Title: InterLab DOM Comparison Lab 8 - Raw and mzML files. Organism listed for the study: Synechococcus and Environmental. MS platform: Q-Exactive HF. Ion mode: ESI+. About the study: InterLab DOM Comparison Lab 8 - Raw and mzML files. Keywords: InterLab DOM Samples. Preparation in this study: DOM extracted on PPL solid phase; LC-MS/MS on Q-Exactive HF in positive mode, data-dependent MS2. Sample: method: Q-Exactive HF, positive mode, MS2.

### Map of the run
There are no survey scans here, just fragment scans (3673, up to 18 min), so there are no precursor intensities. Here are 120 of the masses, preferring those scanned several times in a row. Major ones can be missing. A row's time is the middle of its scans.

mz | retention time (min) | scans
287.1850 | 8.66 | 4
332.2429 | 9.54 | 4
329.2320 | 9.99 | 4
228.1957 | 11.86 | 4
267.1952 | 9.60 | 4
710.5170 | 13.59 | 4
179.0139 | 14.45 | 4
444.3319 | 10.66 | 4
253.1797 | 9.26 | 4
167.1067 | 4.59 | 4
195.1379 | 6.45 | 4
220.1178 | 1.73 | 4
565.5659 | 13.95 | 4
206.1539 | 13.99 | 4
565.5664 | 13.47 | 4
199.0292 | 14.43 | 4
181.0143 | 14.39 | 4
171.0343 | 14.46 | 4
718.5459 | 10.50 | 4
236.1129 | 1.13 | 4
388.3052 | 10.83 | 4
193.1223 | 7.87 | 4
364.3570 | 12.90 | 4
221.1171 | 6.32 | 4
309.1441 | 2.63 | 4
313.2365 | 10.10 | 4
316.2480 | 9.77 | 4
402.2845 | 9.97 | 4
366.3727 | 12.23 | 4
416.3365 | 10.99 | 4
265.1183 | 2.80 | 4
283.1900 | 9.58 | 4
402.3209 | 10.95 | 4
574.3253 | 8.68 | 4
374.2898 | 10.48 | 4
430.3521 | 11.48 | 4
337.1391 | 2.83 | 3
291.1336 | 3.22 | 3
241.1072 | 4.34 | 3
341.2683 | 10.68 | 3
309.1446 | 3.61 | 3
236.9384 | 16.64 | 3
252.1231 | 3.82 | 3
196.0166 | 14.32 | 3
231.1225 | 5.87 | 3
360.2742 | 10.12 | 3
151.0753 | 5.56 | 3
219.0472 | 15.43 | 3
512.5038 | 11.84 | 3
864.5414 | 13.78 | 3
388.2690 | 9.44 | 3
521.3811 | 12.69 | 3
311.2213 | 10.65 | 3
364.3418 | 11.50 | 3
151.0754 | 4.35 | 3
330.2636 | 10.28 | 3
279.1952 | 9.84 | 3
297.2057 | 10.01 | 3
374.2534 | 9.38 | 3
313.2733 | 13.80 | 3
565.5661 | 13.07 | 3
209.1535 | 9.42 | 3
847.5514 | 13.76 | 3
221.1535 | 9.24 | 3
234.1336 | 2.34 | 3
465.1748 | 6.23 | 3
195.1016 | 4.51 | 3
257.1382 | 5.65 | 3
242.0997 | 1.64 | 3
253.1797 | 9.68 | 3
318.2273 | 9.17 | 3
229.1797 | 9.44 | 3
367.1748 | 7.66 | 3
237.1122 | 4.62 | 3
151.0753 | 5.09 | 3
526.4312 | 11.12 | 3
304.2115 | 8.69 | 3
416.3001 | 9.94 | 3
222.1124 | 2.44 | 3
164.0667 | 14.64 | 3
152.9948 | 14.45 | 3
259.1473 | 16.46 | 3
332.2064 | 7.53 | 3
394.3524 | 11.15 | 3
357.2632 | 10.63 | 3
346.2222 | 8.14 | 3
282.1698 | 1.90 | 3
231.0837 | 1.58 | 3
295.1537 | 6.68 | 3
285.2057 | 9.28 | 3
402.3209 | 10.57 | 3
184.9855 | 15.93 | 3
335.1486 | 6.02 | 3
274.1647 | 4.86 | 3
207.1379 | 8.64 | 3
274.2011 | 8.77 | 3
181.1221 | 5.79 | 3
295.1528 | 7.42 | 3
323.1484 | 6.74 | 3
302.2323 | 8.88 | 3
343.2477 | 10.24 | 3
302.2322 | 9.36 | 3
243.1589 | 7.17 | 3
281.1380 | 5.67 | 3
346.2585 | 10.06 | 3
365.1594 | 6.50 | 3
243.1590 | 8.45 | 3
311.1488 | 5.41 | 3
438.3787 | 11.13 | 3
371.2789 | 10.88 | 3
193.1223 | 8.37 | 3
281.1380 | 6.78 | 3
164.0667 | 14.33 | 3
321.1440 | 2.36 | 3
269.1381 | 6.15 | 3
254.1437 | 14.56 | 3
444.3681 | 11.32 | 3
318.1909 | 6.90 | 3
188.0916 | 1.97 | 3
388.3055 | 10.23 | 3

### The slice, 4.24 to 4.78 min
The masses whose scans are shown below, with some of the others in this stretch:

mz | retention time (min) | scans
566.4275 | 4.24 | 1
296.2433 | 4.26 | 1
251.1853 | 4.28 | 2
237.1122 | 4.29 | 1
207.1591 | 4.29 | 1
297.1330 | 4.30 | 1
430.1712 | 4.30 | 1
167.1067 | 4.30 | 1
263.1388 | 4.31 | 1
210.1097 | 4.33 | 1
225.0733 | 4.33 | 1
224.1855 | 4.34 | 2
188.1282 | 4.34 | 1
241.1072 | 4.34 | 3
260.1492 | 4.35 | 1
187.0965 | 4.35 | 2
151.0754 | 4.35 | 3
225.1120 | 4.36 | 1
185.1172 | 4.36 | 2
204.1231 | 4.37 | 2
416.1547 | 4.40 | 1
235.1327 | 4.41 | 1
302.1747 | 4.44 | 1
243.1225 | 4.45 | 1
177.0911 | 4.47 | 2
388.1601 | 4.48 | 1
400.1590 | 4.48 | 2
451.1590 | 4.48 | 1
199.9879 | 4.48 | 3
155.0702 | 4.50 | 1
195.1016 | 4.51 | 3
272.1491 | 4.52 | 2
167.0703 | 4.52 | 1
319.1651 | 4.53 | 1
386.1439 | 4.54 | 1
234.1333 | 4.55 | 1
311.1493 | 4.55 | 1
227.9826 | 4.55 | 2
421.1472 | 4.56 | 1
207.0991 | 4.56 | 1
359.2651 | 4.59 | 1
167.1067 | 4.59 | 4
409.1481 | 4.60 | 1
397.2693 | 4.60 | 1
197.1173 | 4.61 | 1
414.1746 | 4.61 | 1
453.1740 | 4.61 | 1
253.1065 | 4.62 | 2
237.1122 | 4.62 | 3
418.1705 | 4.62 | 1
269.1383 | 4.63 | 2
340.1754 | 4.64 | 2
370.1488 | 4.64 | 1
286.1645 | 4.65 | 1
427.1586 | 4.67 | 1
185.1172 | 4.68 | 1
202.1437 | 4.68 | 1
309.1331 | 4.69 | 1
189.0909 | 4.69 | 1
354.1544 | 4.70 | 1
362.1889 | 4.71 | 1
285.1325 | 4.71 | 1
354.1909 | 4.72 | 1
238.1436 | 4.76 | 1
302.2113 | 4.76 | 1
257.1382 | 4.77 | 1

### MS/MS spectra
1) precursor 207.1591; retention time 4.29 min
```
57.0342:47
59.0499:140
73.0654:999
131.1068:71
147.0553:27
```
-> Likely formula C10H22O4 ([M+H]+, ion C10H23O4+). Estimated probability 0.99. Likely class: Organooxygen compounds.
Possible structures for C10H22O4 [M+H]+ (probability):
- COCC(C)OCC(C)OCC(C)O 0.44
- 2-[2-(2-methoxypropoxy)propoxy]propan-1-ol, COC(C)COC(C)COC(C)CO 0.04
- none of these 0.52

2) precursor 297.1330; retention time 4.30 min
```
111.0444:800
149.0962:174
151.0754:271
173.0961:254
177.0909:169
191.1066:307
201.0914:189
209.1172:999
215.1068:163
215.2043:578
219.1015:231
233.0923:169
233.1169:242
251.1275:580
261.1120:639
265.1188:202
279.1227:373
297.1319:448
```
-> Likely formula C15H20O6 ([M+H]+, ion C15H21O6+). Estimated probability 0.96.
Possible structures for C15H20O6 [M+H]+ (probability):
- Cyclocalopin A, CC1=CCC2(C(O)C1=O)C1C(C)COC(=O)C1OC2(C)O 0.11
- none of these 0.89

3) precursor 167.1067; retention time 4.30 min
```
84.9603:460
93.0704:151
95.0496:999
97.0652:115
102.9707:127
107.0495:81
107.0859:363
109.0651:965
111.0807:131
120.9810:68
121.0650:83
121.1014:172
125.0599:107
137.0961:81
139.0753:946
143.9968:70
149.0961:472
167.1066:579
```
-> Composition C10H15O2+; not identified further. Estimated probability 1.00.

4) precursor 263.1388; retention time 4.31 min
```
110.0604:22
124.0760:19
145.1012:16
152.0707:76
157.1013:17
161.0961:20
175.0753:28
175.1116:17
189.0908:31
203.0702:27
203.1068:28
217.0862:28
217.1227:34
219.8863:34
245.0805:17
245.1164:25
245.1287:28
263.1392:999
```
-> Composition C14H19N2O3+; not identified further. Estimated probability 0.91.

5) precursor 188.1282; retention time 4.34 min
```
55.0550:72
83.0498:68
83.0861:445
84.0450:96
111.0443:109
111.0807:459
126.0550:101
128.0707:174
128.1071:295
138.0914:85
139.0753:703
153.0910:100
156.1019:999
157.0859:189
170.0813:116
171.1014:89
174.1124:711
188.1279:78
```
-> Likely formula C9H17NO3 ([M+H]+, ion C9H18NO3+). Estimated probability 0.90. Likely class: Fatty Acyls.
Possible structures for C9H17NO3 [M+H]+ (probability):
- methyl 8-amino-8-oxooctanoate, COC(=O)CCCCCCC(N)=O 0.35
- 9-amino-9-oxononanoic acid, NC(=O)CCCCCCCC(=O)O 0.04
- none of these 0.61

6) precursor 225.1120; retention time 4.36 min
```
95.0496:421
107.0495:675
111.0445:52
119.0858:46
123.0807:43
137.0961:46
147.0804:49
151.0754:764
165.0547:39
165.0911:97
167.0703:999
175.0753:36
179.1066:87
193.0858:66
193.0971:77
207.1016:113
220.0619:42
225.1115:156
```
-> Composition C12H17O4+; not identified further. Estimated probability 1.00.

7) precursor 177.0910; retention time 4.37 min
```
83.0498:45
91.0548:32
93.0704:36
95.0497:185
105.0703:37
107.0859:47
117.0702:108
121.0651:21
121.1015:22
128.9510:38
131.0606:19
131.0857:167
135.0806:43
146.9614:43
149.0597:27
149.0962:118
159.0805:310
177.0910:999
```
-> Composition C11H13O2+; not identified further. Estimated probability 0.99.

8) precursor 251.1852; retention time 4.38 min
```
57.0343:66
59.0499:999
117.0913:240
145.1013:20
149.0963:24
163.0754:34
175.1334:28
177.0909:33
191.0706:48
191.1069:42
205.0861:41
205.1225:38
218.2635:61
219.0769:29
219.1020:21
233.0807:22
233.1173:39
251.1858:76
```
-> Likely formula C12H26O5 ([M+H]+, ion C12H27O5+). Estimated probability 0.93. Likely class: Organooxygen compounds.
Possible structures for C12H26O5 [M+H]+ (probability):
- Tetrapropylene glycol, CC(O)COC(C)COC(C)COC(C)CO 0.52
- CC(O)COC(C)COCC(C)OCC(C)O 0.05
- 1-[2-[2-(2-hydroxypropoxy)propoxy]propoxy]propan-2-ol, CC(O)COCC(C)OCC(C)OCC(C)O 0.05
- CC(O)COCC(C)OC(C)COCC(C)O 0.05
- none of these 0.33

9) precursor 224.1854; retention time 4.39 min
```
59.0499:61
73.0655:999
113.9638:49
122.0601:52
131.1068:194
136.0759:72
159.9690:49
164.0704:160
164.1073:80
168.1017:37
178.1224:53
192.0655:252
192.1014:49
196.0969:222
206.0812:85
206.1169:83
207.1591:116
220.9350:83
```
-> Elutes with scan 1, and together they fit one molecule, C10H22O4, as [M+H]+ there and [M+NH4]+ here. The ion is then C10H26NO4+.

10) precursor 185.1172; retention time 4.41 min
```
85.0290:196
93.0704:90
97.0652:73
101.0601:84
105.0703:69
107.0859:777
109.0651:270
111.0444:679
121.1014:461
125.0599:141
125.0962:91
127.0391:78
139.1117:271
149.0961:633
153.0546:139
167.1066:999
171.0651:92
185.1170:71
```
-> Level 3: related to the [M+H]+ ion of Loliolide, CC1(C)CC(O)CC2(C)OC(=O)C=C12, with -C (-12.0000 Da). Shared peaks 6, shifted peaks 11. Ion C10H17O3+, neutral C10H16O3. The link is tentative.

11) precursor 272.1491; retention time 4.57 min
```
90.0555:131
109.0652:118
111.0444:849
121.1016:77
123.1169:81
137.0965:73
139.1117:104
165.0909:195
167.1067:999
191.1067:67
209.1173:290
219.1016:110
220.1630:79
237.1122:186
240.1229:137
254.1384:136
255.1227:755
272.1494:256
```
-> Composition C13H22NO5+; not identified further. Estimated probability 0.98.

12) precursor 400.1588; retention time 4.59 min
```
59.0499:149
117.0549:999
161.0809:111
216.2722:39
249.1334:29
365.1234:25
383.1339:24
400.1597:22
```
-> Tentative composition C18H26NO9+. Estimated probability 0.86.

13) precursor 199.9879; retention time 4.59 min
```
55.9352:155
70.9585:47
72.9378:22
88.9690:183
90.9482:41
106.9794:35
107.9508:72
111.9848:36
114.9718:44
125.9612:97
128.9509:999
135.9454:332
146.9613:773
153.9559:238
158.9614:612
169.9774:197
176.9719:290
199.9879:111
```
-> Reads as inorganic or metal-containing ion. Estimated probability 0.80.

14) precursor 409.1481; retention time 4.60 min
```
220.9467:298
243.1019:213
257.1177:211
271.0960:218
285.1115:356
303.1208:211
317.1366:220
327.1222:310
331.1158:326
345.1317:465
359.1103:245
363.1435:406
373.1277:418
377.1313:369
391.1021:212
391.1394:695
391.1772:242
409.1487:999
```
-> Likely formula C20H24O9 ([M+H]+, ion C20H25O9+).

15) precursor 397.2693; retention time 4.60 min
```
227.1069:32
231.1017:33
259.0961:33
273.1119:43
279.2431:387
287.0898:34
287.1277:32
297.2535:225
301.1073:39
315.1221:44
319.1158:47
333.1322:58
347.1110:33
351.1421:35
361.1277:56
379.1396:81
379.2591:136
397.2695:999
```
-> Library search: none. Tentative formulas, best first: C21H37N2O5+, score 0.87. Top candidate: [M+H]+ of C21H36N2O5. Mass differences fit H2O to 379.2591.

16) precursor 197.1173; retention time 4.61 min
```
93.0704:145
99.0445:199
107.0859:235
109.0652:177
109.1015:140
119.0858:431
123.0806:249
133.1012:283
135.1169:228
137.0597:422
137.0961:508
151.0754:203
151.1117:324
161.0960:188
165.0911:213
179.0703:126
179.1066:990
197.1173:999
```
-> Likely formula C11H16O3 ([M+H]+, ion C11H17O3+). Estimated probability 0.75.
Possible structures for C11H16O3 [M+H]+ (probability):
- Loliolide, CC1(C)CC(O)CC2(C)OC(=O)C=C12 0.28
- none of these 0.72

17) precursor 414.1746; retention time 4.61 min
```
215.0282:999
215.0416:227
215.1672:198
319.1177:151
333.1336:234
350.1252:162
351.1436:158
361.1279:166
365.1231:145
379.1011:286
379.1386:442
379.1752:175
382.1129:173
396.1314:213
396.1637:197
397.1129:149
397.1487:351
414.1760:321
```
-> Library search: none. No formula scored well. Mass differences fit NH3 to 397.1487, H2O + NH3 to 379.1386.

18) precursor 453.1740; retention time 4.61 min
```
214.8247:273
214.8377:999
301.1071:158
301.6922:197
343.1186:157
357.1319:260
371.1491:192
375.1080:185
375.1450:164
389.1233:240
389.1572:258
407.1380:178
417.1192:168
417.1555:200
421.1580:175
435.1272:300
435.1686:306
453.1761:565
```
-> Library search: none. No formula scored well.

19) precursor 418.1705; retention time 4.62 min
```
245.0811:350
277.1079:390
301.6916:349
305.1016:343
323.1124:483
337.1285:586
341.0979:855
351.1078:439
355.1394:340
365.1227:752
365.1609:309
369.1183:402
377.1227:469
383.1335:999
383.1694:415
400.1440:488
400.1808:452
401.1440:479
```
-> Composition C18H28NO10+; not identified further. Estimated probability 0.95.

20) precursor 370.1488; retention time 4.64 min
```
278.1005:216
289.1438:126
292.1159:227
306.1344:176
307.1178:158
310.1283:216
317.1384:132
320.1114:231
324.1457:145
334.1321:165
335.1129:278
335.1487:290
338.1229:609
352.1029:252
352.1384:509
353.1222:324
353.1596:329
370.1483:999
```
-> Tentative composition C17H24NO8+.

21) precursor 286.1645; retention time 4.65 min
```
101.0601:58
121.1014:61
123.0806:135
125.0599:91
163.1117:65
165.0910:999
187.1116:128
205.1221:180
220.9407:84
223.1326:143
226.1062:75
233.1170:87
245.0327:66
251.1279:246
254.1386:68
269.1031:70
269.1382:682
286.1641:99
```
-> Likely formula C14H20O5 ([M+NH4]+, ion C14H24NO5+). Estimated probability 0.97.

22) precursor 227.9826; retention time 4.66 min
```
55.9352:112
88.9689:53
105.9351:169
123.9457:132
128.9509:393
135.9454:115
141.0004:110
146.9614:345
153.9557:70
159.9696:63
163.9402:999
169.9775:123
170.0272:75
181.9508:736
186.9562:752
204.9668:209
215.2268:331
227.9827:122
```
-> Reads as inorganic or metal-containing ion. Estimated probability 0.80.

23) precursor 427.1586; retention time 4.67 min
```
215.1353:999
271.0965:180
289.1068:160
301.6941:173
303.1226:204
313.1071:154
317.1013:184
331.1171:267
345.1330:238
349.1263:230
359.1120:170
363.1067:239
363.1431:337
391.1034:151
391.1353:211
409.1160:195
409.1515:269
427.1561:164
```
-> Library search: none. No formula scored well. Mass differences fit CH2O2 + H2O to 363.1431.

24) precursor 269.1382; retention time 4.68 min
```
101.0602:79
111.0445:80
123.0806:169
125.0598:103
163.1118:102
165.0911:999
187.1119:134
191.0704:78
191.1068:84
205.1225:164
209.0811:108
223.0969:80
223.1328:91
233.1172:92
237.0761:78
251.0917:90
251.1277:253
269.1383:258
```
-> Appears at about the same time as scan 21, and the two masses fit one molecule, C14H20O5, as [M+NH4]+ there and [M+H]+ here. So this ion is probably C14H21O5+.

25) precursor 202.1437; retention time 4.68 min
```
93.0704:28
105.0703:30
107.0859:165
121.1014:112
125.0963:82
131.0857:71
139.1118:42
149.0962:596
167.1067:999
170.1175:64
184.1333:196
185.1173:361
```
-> Composition C10H20NO3+; not identified further. Estimated probability 1.00. Likely class: Lactones.

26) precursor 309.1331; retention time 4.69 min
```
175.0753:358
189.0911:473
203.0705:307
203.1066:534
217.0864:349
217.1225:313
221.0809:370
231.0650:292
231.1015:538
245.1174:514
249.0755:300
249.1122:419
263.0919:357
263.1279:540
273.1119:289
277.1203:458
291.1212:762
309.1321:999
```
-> Likely formula C16H20O6 ([M+H]+, ion C16H21O6+). Estimated probability 0.79.

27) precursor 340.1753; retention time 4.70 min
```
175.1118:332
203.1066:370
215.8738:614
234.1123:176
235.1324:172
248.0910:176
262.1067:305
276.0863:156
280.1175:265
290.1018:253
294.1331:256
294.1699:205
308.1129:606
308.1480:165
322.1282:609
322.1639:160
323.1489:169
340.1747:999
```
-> Composition C17H26NO6+; not identified further. This scan alone may not settle the call.

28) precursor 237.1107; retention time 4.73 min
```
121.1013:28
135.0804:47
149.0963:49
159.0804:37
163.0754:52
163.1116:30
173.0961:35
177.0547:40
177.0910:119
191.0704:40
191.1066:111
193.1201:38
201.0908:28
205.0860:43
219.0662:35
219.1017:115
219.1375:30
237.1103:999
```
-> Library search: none. No formula scored well. Mass differences fit H2O to 219.1017, CH4O to 205.0860, CH2O2 to 191.1066, C2H4O2 to 177.0910. Low-mass fragments fit 173.0961 C12H13O+, 163.1116 C11H15O+, 159.0804 C11H11O+, 149.0963 C10H13O+, 135.0804 C9H11O+.

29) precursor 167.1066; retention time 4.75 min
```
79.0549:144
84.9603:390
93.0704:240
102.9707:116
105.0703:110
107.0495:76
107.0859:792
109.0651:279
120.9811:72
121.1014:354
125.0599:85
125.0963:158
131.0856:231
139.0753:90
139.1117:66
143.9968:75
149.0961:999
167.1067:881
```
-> Composition C10H15O2+; not identified further. Possibly formed in the source. Estimated probability 1.00.

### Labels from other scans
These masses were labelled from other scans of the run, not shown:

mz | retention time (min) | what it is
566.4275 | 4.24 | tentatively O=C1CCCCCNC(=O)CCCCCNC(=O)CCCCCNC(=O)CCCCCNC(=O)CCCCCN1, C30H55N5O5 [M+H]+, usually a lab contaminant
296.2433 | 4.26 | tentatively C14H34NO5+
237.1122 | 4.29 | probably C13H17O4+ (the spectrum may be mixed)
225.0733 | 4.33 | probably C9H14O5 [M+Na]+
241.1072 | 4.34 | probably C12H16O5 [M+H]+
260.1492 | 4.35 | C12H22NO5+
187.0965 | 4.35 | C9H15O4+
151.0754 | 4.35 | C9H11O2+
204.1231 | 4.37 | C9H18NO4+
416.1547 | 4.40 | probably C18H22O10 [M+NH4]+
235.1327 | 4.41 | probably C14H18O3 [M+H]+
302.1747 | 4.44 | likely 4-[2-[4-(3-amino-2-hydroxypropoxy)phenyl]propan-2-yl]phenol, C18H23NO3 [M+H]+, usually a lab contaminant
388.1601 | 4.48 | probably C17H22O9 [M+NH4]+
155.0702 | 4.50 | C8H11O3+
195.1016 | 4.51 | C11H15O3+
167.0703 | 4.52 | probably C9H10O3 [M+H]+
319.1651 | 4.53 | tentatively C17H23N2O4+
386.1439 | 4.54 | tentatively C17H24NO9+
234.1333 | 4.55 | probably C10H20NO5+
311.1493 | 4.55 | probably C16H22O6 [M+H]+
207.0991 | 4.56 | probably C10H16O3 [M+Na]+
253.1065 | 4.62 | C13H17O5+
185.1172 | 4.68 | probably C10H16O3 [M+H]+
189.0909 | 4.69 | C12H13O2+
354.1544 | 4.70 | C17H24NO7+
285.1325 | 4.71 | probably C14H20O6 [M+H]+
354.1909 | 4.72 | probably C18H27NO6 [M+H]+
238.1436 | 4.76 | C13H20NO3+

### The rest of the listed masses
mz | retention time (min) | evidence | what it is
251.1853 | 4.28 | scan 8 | probably C12H26O5 [M+H]+
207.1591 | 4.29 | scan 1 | probably C10H22O4 [M+H]+
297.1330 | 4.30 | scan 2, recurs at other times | probably C15H20O6 [M+H]+ (perhaps background, or a peak's tail)
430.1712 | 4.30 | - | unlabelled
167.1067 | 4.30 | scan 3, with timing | probably [M+H-H2O]+ of the molecule that gives 185.1172 (C10H16O3)
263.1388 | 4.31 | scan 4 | C14H19N2O3+
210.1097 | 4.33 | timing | probably [M+Na]+ of the molecule that gives 188.1282 (C9H17NO3)
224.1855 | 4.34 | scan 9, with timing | probably [M+NH4]+ of the molecule that gives 207.1591 (C10H22O4)
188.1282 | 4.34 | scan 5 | probably C9H17NO3 [M+H]+
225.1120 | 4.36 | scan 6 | C12H17O4+
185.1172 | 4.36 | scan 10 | probably C10H16O3 [M+H]+
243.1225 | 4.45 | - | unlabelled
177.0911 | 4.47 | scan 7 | C11H13O2+
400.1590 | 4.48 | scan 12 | tentatively C18H26NO9+
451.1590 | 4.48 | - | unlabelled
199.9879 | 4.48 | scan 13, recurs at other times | probably an inorganic or metal-containing ion (perhaps background, or a peak's tail)
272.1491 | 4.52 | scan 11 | C13H22NO5+
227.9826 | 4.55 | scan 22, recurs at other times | probably an inorganic or metal-containing ion (perhaps background, or a peak's tail)
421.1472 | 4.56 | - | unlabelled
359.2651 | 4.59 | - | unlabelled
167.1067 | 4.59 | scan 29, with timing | probably [M+H-H2O]+ of the molecule that gives 207.0991 (C10H16O3)
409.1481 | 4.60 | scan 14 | probably C20H24O9 [M+H]+
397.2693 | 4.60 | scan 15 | unlabelled
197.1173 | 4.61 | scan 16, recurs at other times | probably C11H16O3 [M+H]+ (perhaps background, or a peak's tail)
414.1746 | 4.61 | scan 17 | unlabelled
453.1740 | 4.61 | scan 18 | unlabelled
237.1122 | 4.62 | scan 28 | unlabelled
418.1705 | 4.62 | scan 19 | C18H28NO10+
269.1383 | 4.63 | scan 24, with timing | probably [M+H]+ of the molecule that gives 286.1645 (C14H20O5)
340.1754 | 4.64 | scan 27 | probably C17H26NO6+
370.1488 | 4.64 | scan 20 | tentatively C17H24NO8+
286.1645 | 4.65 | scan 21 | probably C14H20O5 [M+NH4]+
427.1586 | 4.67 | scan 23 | unlabelled
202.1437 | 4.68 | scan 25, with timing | probably [M+NH4]+ of the molecule that gives 185.1172 (C10H16O3)
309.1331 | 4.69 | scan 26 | probably C16H20O6 [M+H]+
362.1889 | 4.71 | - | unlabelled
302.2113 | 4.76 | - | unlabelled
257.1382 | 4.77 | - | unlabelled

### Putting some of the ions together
- At 4.29 min, 2 masses probably come from one molecule, C10H22O4: 207.1591 [M+H]+ and 224.1855 [M+NH4]+.
- At 4.34 min, 2 masses probably come from one molecule, C9H17NO3: 188.1282 [M+H]+ and 210.1097 [M+Na]+.
- At 4.36 min, 2 masses probably come from one molecule, C10H16O3: 185.1172 [M+H]+ and 167.1067 [M+H-H2O]+.
- At 4.56 min, 2 masses probably come from one molecule, C10H16O3: 207.0991 [M+Na]+ and 167.1067 [M+H-H2O]+.
- At 4.65 min, 2 masses probably come from one molecule, C14H20O5: 286.1645 [M+NH4]+ and 269.1383 [M+H]+.
- At 4.68 min, 2 masses probably come from one molecule, C10H16O3: 185.1172 [M+H]+ and 202.1437 [M+NH4]+.